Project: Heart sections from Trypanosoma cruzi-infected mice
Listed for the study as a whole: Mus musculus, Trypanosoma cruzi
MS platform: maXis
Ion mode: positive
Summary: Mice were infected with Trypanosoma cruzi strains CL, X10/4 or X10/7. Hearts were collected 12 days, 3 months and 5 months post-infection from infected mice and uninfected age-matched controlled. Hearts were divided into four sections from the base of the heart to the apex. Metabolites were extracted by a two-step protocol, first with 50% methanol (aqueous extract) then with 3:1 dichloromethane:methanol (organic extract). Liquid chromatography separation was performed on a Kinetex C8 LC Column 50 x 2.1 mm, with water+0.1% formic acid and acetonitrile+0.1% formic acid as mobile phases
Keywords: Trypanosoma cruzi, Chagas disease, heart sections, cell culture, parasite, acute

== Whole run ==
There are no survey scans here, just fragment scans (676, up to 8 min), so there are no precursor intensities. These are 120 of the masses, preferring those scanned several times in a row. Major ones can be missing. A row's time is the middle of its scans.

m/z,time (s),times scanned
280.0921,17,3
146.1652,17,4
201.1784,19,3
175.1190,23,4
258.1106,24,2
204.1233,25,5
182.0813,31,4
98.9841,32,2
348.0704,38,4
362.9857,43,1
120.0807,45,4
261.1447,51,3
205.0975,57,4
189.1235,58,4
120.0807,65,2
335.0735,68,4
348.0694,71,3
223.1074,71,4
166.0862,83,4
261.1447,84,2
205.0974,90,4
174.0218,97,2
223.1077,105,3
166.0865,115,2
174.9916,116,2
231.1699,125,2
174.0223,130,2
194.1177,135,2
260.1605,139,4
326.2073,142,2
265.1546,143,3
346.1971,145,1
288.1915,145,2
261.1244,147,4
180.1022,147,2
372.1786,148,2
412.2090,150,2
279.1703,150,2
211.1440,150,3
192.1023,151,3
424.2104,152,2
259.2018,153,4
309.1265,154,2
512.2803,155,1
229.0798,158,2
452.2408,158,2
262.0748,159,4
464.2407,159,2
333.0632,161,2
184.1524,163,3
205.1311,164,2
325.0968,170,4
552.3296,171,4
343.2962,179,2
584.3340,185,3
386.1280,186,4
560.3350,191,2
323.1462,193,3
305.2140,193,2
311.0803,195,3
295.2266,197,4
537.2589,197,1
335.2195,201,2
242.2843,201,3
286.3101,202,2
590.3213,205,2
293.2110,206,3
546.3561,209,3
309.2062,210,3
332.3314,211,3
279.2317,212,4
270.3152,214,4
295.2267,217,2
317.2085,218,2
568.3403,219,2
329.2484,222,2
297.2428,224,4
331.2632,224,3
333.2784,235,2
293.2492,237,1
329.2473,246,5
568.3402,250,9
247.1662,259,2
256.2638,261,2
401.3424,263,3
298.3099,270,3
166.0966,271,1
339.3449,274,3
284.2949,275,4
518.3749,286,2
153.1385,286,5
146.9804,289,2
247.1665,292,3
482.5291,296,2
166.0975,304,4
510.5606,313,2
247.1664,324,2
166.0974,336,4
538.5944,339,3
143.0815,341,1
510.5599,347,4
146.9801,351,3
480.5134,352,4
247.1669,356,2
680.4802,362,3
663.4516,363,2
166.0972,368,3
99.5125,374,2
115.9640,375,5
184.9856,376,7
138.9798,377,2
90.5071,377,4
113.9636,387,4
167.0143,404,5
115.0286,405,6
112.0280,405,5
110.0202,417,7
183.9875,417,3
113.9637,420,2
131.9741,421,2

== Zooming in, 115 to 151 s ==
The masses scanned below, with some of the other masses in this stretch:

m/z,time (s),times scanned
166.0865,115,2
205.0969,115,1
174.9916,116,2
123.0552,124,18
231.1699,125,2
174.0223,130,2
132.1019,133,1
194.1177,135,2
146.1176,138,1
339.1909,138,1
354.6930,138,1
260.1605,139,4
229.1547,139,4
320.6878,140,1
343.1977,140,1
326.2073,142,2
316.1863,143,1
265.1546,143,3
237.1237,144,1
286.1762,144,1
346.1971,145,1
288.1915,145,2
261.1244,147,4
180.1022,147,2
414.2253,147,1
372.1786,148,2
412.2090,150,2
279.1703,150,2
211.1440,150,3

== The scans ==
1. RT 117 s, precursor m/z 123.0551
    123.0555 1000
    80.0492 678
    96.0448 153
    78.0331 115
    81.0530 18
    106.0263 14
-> [M+H]+ of C6H6N2O: Nicotinamide, NC(=O)c1cccnc1. Estimated probability 0.90. Class: Pyridines and derivatives.
Ranked candidates for C6H6N2O [M+H]+:
- Nicotinamide, NC(=O)c1cccnc1, p=0.90
- something else, p=0.10
Annotated peaks:
- m/z 78.0331 C5H4N+ (loss of CH3NO)
- m/z 80.0492 C5H6N+ (loss of HNCO)
- m/z 96.0448 C5H6NO+ (loss of HCN)
- m/z 123.0555 C6H7N2O+ (precursor)

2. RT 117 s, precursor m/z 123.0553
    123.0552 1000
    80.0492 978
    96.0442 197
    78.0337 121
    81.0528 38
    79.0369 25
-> [M+H]+ of C6H6N2O: Nicotinamide, NC(=O)c1cccnc1. Estimated probability 0.91.
Ranked candidates for C6H6N2O [M+H]+:
- Nicotinamide, NC(=O)c1cccnc1, p=0.91
- something else, p=0.09
Annotated peaks:
- m/z 78.0337 C5H4N+ (loss of CH3NO)
- m/z 80.0492 C5H6N+ (loss of HNCO)
- m/z 96.0442 C5H6NO+ (loss of HCN)
- m/z 123.0552 C6H7N2O+ (precursor)

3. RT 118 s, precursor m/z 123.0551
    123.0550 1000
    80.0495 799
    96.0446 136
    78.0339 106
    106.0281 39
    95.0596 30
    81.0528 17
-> [M+H]+ of C6H6N2O: Nicotinamide, NC(=O)c1cccnc1. Estimated probability 0.90. Class: Pyridines and derivatives.
Ranked candidates for C6H6N2O [M+H]+:
- Nicotinamide, NC(=O)c1cccnc1, p=0.90
- something else, p=0.10
Annotated peaks:
- m/z 78.0339 C5H4N+ (loss of CH3NO)
- m/z 80.0495 C5H6N+ (loss of HNCO)
- m/z 96.0446 C5H6NO+ (loss of HCN)
- m/z 106.0281 C6H4NO+ (loss of NH3)
- m/z 123.0550 C6H7N2O+ (precursor)

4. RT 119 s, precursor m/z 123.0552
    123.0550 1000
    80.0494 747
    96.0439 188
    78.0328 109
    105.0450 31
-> [M+H]+ of C6H6N2O: Nicotinamide, NC(=O)c1cccnc1. Estimated probability 0.90.
Ranked candidates for C6H6N2O [M+H]+:
- Nicotinamide, NC(=O)c1cccnc1, p=0.90
- something else, p=0.10
Annotated peaks:
- m/z 78.0328 C5H4N+ (loss of CH3NO)
- m/z 80.0494 C5H6N+ (loss of HNCO)
- m/z 96.0439 C5H6NO+ (loss of HCN)
- m/z 105.0450 C6H5N2+ (loss of H2O)
- m/z 123.0550 C6H7N2O+ (precursor)

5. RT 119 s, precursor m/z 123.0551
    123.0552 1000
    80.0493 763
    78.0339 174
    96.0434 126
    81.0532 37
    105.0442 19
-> [M+H]+ of C6H6N2O: Nicotinamide, NC(=O)c1cccnc1. Estimated probability 0.91.
Ranked candidates for C6H6N2O [M+H]+:
- Nicotinamide, NC(=O)c1cccnc1, p=0.91
- something else, p=0.09
Annotated peaks:
- m/z 78.0339 C5H4N+ (loss of CH3NO)
- m/z 80.0493 C5H6N+ (loss of HNCO)
- m/z 96.0434 C5H6NO+ (loss of HCN)
- m/z 123.0552 C6H7N2O+ (precursor)

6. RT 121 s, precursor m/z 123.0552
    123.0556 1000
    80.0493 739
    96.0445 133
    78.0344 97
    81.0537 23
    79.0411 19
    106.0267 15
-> [M+H]+ of C6H6N2O: Nicotinamide, NC(=O)c1cccnc1. Estimated probability 0.91.
Ranked candidates for C6H6N2O [M+H]+:
- Nicotinamide, NC(=O)c1cccnc1, p=0.91
- something else, p=0.09
Annotated peaks:
- m/z 78.0344 C5H4N+ (loss of CH3NO)
- m/z 80.0493 C5H6N+ (loss of HNCO)
- m/z 96.0445 C5H6NO+ (loss of HCN)
- m/z 123.0556 C6H7N2O+ (precursor)

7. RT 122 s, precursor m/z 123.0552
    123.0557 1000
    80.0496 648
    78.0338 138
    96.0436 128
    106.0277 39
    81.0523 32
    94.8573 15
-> [M+H]+ of C6H6N2O: Nicotinamide, NC(=O)c1cccnc1. Estimated probability 0.90. Class: Pyridines and derivatives.
Ranked candidates for C6H6N2O [M+H]+:
- Nicotinamide, NC(=O)c1cccnc1, p=0.90
- something else, p=0.10
Annotated peaks:
- m/z 78.0338 C5H4N+ (loss of CH3NO)
- m/z 80.0496 C5H6N+ (loss of HNCO)
- m/z 96.0436 C5H6NO+ (loss of HCN)
- m/z 106.0277 C6H4NO+ (loss of NH3)
- m/z 123.0557 C6H7N2O+ (precursor)

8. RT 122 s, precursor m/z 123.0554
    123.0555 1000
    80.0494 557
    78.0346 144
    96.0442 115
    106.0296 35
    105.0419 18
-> [M+H]+ of C6H6N2O: Nicotinamide, NC(=O)c1cccnc1. Estimated probability 0.91. Class: Pyridines and derivatives.
Ranked candidates for C6H6N2O [M+H]+:
- Nicotinamide, NC(=O)c1cccnc1, p=0.91
- something else, p=0.09
Annotated peaks:
- m/z 78.0346 C5H4N+ (loss of CH3NO)
- m/z 80.0494 C5H6N+ (loss of HNCO)
- m/z 96.0442 C5H6NO+ (loss of HCN)
- m/z 106.0296 C6H4NO+ (loss of NH3)
- m/z 123.0555 C6H7N2O+ (precursor)

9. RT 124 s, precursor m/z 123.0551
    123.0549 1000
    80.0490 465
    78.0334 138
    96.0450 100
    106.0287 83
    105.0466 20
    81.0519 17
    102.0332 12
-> [M+H]+ of C6H6N2O: Nicotinamide, NC(=O)c1cccnc1. Estimated probability 0.90. Class: Pyridines and derivatives.
Ranked candidates for C6H6N2O [M+H]+:
- Nicotinamide, NC(=O)c1cccnc1, p=0.90
- something else, p=0.10
Annotated peaks:
- m/z 78.0334 C5H4N+ (loss of CH3NO)
- m/z 80.0490 C5H6N+ (loss of HNCO)
- m/z 96.0450 C5H6NO+ (loss of HCN)
- m/z 106.0287 C6H4NO+ (loss of NH3)
- m/z 123.0549 C6H7N2O+ (precursor)

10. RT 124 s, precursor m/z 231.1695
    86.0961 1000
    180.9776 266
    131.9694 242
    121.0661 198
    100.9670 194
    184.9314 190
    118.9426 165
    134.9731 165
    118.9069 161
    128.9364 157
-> By mass alone: 86.0961 C5H12N+.

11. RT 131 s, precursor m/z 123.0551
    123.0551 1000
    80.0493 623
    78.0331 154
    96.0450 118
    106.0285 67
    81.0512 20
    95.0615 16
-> [M+H]+ of C6H6N2O: Nicotinamide, NC(=O)c1cccnc1. Estimated probability 0.90.
Ranked candidates for C6H6N2O [M+H]+:
- Nicotinamide, NC(=O)c1cccnc1, p=0.90
- something else, p=0.10
Annotated peaks:
- m/z 78.0331 C5H4N+ (loss of CH3NO)
- m/z 80.0493 C5H6N+ (loss of HNCO)
- m/z 96.0450 C5H6NO+ (loss of HCN)
- m/z 106.0285 C6H4NO+ (loss of NH3)
- m/z 123.0551 C6H7N2O+ (precursor)

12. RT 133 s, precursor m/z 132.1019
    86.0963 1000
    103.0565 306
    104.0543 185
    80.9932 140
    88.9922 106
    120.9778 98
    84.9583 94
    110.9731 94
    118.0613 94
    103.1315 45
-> Best ion formula, uncertain: C6H14NO2+. This ion alone may not settle the call. Estimated probability 0.83.
Annotated peaks:
- m/z 86.0963 C5H12N+ (loss of CH2O2)

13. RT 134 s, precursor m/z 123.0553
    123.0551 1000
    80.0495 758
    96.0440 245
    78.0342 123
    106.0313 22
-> [M+H]+ of C6H6N2O: Nicotinamide, NC(=O)c1cccnc1. Estimated probability 0.91.
Ranked candidates for C6H6N2O [M+H]+:
- Nicotinamide, NC(=O)c1cccnc1, p=0.91
- something else, p=0.09
Annotated peaks:
- m/z 78.0342 C5H4N+ (loss of CH3NO)
- m/z 80.0495 C5H6N+ (loss of HNCO)
- m/z 96.0440 C5H6NO+ (loss of HCN)
- m/z 123.0551 C6H7N2O+ (precursor)

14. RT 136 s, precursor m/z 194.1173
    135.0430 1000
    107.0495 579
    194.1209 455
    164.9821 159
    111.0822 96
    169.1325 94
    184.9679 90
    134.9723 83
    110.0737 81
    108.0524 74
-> Composition C11H16NO2+; not identified further. Estimated probability 1.00.
Annotated peaks:
- m/z 107.0495 C7H7O+ (loss of C4H9NO)
- m/z 111.0822 C7H11O+ (loss of C4H5NO)
- m/z 135.0430 C8H7O2+ (loss of C3H9N)

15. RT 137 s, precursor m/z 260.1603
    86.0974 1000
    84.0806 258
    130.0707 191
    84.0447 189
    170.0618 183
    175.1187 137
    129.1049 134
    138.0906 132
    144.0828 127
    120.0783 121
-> By mass alone: 86.0974 C5H12N+, 84.0806 C5H10N+, 84.0447 C4H6NO+. Formula candidates: C11H22N3O4+, score 0.11.

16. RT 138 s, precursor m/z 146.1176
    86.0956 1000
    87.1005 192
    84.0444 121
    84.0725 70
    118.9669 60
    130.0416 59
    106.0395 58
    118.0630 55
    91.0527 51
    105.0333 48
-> Composition C7H16NO2+; not identified further. A better scan would help confirm this. Estimated probability 0.95.
Annotated peaks:
- m/z 84.0444 C4H6NO+
- m/z 86.0956 C5H12N+ (loss of C2H4O2)

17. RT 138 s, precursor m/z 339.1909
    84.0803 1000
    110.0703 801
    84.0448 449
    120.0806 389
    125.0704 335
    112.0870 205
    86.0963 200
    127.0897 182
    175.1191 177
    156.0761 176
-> By mass alone: 86.0963 C5H12N+, 84.0803 C5H10N+, 84.0448 C4H6NO+.

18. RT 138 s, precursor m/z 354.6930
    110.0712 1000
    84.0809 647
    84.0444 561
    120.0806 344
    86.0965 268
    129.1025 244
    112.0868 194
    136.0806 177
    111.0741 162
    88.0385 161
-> By mass alone: 88.0385 C3H6NO2+, 86.0965 C5H12N+, 84.0809 C5H10N+.

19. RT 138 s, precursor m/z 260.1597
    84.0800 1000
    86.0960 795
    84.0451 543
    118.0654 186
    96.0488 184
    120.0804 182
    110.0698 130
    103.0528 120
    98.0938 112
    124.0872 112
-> By mass alone: 86.0960 C5H12N+, 84.0800 C5H10N+, 84.0451 C4H6NO+. Formula candidates: C11H22N3O4+, score 0.31.

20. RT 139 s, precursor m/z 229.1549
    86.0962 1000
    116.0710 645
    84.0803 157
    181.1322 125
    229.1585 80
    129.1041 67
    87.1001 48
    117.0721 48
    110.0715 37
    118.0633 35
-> Ion C11H21N2O3+, likely [M+H]+ of C11H20N2O3; structure open. Estimated probability 0.94.
Ranked candidates for C11H20N2O3 [M+H]+:
- H-Ile-Pro-OH, CCC(C)C(N)C(=O)N1CCCC1C(=O)O, p=0.17
- Leucylproline, CC(C)CC(N)C(=O)N1CCCC1C(=O)O, p=0.14
- something else, p=0.69
Annotated peaks:
- m/z 84.0803 C5H10N+
- m/z 86.0962 C5H12N+
- m/z 116.0710 C5H10NO2+
- m/z 181.1322 C10H17N2O+ (loss of CH4O2)

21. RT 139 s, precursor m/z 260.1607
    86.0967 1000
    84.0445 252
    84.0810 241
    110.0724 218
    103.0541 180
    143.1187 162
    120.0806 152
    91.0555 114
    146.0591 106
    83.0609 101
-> By mass alone: 86.0967 C5H12N+, 84.0810 C5H10N+, 83.0609 C4H7N2+. Formula candidates: C11H22N3O4+, score 0.31.

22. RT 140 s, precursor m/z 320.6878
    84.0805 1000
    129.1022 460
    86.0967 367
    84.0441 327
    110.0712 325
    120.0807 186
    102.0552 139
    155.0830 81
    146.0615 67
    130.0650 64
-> By mass alone: 102.0552 C4H8NO2+, 86.0967 C5H12N+, 84.0805 C5H10N+.

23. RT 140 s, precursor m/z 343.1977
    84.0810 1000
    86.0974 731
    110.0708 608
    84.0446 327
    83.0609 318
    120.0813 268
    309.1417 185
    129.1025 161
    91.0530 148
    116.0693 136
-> By mass alone: 120.0813 C8H10N+, 116.0693 C5H10NO2+, 86.0974 C5H12N+, 84.0810 C5H10N+, 84.0446 C4H6NO+, 83.0609 C4H7N2+. Formula candidates: C15H27N4O5+, score 0.09.

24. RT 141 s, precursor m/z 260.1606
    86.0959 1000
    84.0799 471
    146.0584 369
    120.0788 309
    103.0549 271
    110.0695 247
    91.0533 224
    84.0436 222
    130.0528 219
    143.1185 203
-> By mass alone: 86.0959 C5H12N+, 84.0799 C5H10N+.

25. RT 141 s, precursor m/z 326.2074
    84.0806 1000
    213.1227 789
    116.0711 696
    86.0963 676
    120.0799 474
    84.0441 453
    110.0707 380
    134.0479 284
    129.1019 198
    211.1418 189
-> Ion C16H28N3O4+, likely [M+H]+ of C16H27N3O4; structure open. Estimated probability 0.81.
Ranked candidates for C16H27N3O4 [M+H]+:
- Ile-Pro-Pro, CCC(C)C(N)C(=O)N1CCCC1C(=O)N1CCCC1C(=O)O, p=0.38
- Leu-Pro-Pro, CC(C)CC(N)C(=O)N1CCCC1C(=O)N1CCCC1C(=O)O, p=0.24
- something else, p=0.38
Annotated peaks:
- m/z 84.0441 C4H6NO+
- m/z 84.0806 C5H10N+
- m/z 86.0963 C5H12N+
- m/z 110.0707 C5H8N3+
- m/z 116.0711 C5H10NO2+
- m/z 120.0799 C8H10N+
- m/z 129.1019 C6H13N2O+
- m/z 213.1227 C10H17N2O3+

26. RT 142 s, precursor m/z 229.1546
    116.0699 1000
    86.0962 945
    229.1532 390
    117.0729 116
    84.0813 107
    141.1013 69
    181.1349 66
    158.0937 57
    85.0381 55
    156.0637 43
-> Ion C11H21N2O3+, likely [M+H]+ of C11H20N2O3; structure open. Estimated probability 0.94.
Ranked candidates for C11H20N2O3 [M+H]+:
- H-Ile-Pro-OH, CCC(C)C(N)C(=O)N1CCCC1C(=O)O, p=0.17
- Leucylproline, CC(C)CC(N)C(=O)N1CCCC1C(=O)O, p=0.14
- something else, p=0.69
Annotated peaks:
- m/z 84.0813 C5H10N+
- m/z 85.0381 C3H5N2O+
- m/z 86.0962 C5H12N+
- m/z 116.0699 C5H10NO2+
- m/z 141.1013 C7H13N2O+ (loss of C4H8O2)
- m/z 181.1349 C10H17N2O+ (loss of CH4O2)
- m/z 229.1532 C11H21N2O3+ (precursor)

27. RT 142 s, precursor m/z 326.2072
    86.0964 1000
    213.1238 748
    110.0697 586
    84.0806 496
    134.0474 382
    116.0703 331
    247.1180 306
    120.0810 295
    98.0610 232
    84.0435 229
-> Ion C16H28N3O4+, likely [M+H]+ of C16H27N3O4; structure open. A better scan would help confirm this. Estimated probability 0.76.
Ranked candidates for C16H27N3O4 [M+H]+:
- Ile-Pro-Pro, CCC(C)C(N)C(=O)N1CCCC1C(=O)N1CCCC1C(=O)O, p=0.28
- Leu-Pro-Pro, CC(C)CC(N)C(=O)N1CCCC1C(=O)N1CCCC1C(=O)O, p=0.17
- something else, p=0.55
Annotated peaks:
- m/z 84.0435 C4H6NO+
- m/z 84.0806 C5H10N+
- m/z 86.0964 C5H12N+
- m/z 98.0610 C5H8NO+
- m/z 116.0703 C5H10NO2+
- m/z 120.0810 C8H10N+
- m/z 213.1238 C10H17N2O3+

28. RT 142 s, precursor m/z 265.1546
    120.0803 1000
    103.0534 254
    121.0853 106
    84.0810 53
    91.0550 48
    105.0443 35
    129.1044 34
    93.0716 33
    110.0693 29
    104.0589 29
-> Ion C14H21N2O3+, likely [M+H]+ of C14H20N2O3; structure open. Estimated probability 0.98.
Annotated peaks:
- m/z 84.0810 C5H10N+
- m/z 91.0550 C7H7+
- m/z 103.0534 C8H7+
- m/z 120.0803 C8H10N+

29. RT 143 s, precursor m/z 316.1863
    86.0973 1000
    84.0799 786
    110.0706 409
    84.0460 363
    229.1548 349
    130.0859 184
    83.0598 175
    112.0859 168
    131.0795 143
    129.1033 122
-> Ion C14H26N3O5+, likely [M+H]+ of C14H25N3O5; structure open. A better scan would help confirm this. Estimated probability 0.79.
Annotated peaks:
- m/z 83.0598 C4H7N2+
- m/z 84.0460 C4H6NO+
- m/z 84.0799 C5H10N+
- m/z 86.0973 C5H12N+
- m/z 110.0706 C5H8N3+
- m/z 112.0859 C5H10N3+
- m/z 129.1033 C6H13N2O+
- m/z 130.0859 C6H12NO2+
- m/z 229.1548 C11H21N2O3+ (loss of C3H5NO2)

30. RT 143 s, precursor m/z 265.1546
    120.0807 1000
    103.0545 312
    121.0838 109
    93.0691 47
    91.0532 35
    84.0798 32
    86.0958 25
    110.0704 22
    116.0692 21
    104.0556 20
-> Ion C14H21N2O3+, likely [M+H]+ of C14H20N2O3; structure open. Estimated probability 0.99.
Annotated peaks:
- m/z 93.0691 C7H9+
- m/z 103.0545 C8H7+
- m/z 120.0807 C8H10N+

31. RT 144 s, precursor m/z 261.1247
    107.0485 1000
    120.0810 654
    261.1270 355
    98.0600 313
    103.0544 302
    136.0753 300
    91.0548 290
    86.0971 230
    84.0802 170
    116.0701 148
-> Tentatively cyclo(tyrosyl-prolyl), O=C1NC(Cc2ccc(O)cc2)C(=O)N2CCCC12 or a related isomer (C14H16N2O3, [M+H]+). Estimated probability 0.56.
Ranked candidates for C14H16N2O3 [M+H]+:
- cyclo(tyrosyl-prolyl), O=C1NC(Cc2ccc(O)cc2)C(=O)N2CCCC12, p=0.26
- something else, p=0.74
Annotated peaks:
- m/z 84.0802 C5H10N+
- m/z 86.0971 C5H12N+
- m/z 91.0548 C7H7+
- m/z 98.0600 C5H8NO+
- m/z 103.0544 C8H7+
- m/z 107.0485 C7H7O+
- m/z 116.0701 C5H10NO2+
- m/z 120.0810 C8H10N+
- m/z 136.0753 C8H10NO+

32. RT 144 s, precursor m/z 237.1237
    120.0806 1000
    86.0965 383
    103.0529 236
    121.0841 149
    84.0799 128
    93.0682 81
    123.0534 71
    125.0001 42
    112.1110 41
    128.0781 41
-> Ion C12H17N2O3+, likely [M+H]+ of C12H16N2O3; structure open. Estimated probability 0.91.
Annotated peaks:
- m/z 84.0799 C5H10N+
- m/z 86.0965 C5H12N+
- m/z 103.0529 C8H7+
- m/z 112.1110 C7H14N+
- m/z 120.0806 C8H10N+

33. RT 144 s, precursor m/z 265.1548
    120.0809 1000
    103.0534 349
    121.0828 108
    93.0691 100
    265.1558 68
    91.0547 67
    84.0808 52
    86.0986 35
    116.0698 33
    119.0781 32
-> Ion C14H21N2O3+, likely [M+H]+ of C14H20N2O3; structure open. Estimated probability 0.96.
Annotated peaks:
- m/z 84.0808 C5H10N+
- m/z 91.0547 C7H7+
- m/z 93.0691 C7H9+
- m/z 103.0534 C8H7+
- m/z 120.0809 C8H10N+
- m/z 265.1558 C14H21N2O3+ (precursor)

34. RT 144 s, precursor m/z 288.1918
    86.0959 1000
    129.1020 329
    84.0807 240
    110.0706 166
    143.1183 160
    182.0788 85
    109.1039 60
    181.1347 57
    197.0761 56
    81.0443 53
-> By mass alone: 86.0959 C5H12N+, 84.0807 C5H10N+. Formula candidates: C13H26N3O4+, score 0.28. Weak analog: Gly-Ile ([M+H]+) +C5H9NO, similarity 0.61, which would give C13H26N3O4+.

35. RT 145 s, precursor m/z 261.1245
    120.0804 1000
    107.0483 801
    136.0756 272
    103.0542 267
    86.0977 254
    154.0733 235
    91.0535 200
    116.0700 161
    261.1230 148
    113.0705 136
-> Tentatively cyclo(tyrosyl-prolyl), O=C1NC(Cc2ccc(O)cc2)C(=O)N2CCCC12 or a related isomer (C14H16N2O3, [M+H]+). Estimated probability 0.51.
Ranked candidates for C14H16N2O3 [M+H]+:
- cyclo(tyrosyl-prolyl), O=C1NC(Cc2ccc(O)cc2)C(=O)N2CCCC12, p=0.19
- something else, p=0.81
Annotated peaks:
- m/z 86.0977 C5H12N+
- m/z 91.0535 C7H7+
- m/z 103.0542 C8H7+
- m/z 107.0483 C7H7O+
- m/z 113.0705 C5H9N2O+
- m/z 116.0700 C5H10NO2+
- m/z 120.0804 C8H10N+
- m/z 136.0756 C8H10NO+
- m/z 261.1230 C14H17N2O3+ (precursor)

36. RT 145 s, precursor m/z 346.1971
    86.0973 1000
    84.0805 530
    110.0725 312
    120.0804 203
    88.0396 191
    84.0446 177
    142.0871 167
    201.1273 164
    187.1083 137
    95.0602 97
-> By mass alone: 88.0396 C3H6NO2+, 86.0973 C5H12N+, 84.0805 C5H10N+, 84.0446 C4H6NO+. Formula candidates: C15H28N3O6+, score 0.13.

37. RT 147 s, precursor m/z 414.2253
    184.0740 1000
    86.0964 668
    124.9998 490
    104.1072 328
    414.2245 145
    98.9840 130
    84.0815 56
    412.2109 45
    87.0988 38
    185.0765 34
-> Tentatively the lipid LPC 9:0;O (C17H36NO8P, [M+H]+). Estimated probability 0.66.
Annotated peaks:
- m/z 84.0815 C5H10N+
- m/z 86.0964 C5H12N+
- m/z 98.9840 H4O4P+
- m/z 104.1072 C5H14NO+
- m/z 124.9998 C2H6O4P+
- m/z 414.2245 C17H37NO8P+ (precursor)

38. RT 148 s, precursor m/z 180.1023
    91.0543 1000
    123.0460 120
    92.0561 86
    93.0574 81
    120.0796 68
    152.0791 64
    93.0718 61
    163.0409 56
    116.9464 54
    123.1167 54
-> Composition C10H14NO2+; not identified further. Estimated probability 1.00.
Annotated peaks:
- m/z 91.0543 C7H7+ (loss of C3H7NO2)
- m/z 120.0796 C8H10N+ (loss of C2H4O2)

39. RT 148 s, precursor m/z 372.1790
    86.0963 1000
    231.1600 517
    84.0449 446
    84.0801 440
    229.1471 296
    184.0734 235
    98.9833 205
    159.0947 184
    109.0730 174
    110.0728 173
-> Mass differences fit C2H8NO4P to 231.1600. By mass alone: 86.0963 C5H12N+, 84.0801 C5H10N+, 84.0449 C4H6NO+.

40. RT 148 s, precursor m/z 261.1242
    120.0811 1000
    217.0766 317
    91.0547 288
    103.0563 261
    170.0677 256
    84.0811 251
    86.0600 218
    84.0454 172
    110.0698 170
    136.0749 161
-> Ion C14H17N2O3+, likely [M+H]+ of C14H16N2O3; structure open. Estimated probability 0.94. Class: Carboxylic acids and derivatives.
Ranked candidates for C14H16N2O3 [M+H]+:
- cyclo(Phe-4-Hyp), O=C1C(Cc2ccccc2)N=C(O)C2CC(O)CN12, p=0.44
- cyclo(-L-Phe-D-6-Hyp), O=C1C(Cc2ccccc2)N=C(O)C2(O)CCCN12, p=0.28
- 3S-hydroxylcyclo(S-Pro-S-Phe), O=C1NC(Cc2ccccc2)C(=O)N2C(O)CCC12, p=0.07
- something else, p=0.21
Annotated peaks:
- m/z 84.0454 C4H6NO+
- m/z 84.0811 C5H10N+
- m/z 86.0600 C4H8NO+
- m/z 91.0547 C7H7+
- m/z 120.0811 C8H10N+
- m/z 136.0749 C8H10NO+

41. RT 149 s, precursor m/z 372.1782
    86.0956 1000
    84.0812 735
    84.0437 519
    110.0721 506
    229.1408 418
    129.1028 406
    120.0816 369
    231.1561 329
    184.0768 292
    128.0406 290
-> By mass alone: 120.0816 C8H10N+, 86.0956 C5H12N+, 84.0812 C5H10N+.

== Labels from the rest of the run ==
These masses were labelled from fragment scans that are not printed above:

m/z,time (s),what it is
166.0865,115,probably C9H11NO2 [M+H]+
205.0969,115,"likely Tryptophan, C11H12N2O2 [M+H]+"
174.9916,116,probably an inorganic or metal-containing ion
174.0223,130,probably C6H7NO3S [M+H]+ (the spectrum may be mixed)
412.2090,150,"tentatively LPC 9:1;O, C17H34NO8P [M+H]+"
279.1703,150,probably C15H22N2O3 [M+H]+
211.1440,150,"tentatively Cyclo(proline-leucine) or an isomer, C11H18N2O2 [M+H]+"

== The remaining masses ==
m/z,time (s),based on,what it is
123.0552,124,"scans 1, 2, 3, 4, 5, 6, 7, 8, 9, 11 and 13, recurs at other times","Nicotinamide, C6H6N2O [M+H]+ (perhaps background, or a peak's tail)"
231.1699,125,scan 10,unknown
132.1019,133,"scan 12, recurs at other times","tentatively C6H14NO2+ (perhaps background, or a peak's tail)"
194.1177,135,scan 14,C11H16NO2+
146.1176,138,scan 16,probably C7H16NO2+
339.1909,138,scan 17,unknown
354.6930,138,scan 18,unknown
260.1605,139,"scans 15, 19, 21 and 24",unknown
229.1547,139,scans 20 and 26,probably C11H20N2O3 [M+H]+
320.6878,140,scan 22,unknown
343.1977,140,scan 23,unknown
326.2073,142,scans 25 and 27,probably C16H27N3O4 [M+H]+
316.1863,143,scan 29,probably C14H25N3O5 [M+H]+
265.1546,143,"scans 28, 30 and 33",probably C14H20N2O3 [M+H]+
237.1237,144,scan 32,probably C12H16N2O3 [M+H]+
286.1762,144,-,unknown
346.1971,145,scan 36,unknown
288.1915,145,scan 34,unknown
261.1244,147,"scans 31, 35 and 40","tentatively cyclo(tyrosyl-prolyl) or an isomer, C14H16N2O3 [M+H]+"
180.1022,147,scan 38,C10H14NO2+
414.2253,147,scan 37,"tentatively LPC 9:0;O, C17H36NO8P [M+H]+"
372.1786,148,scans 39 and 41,unknown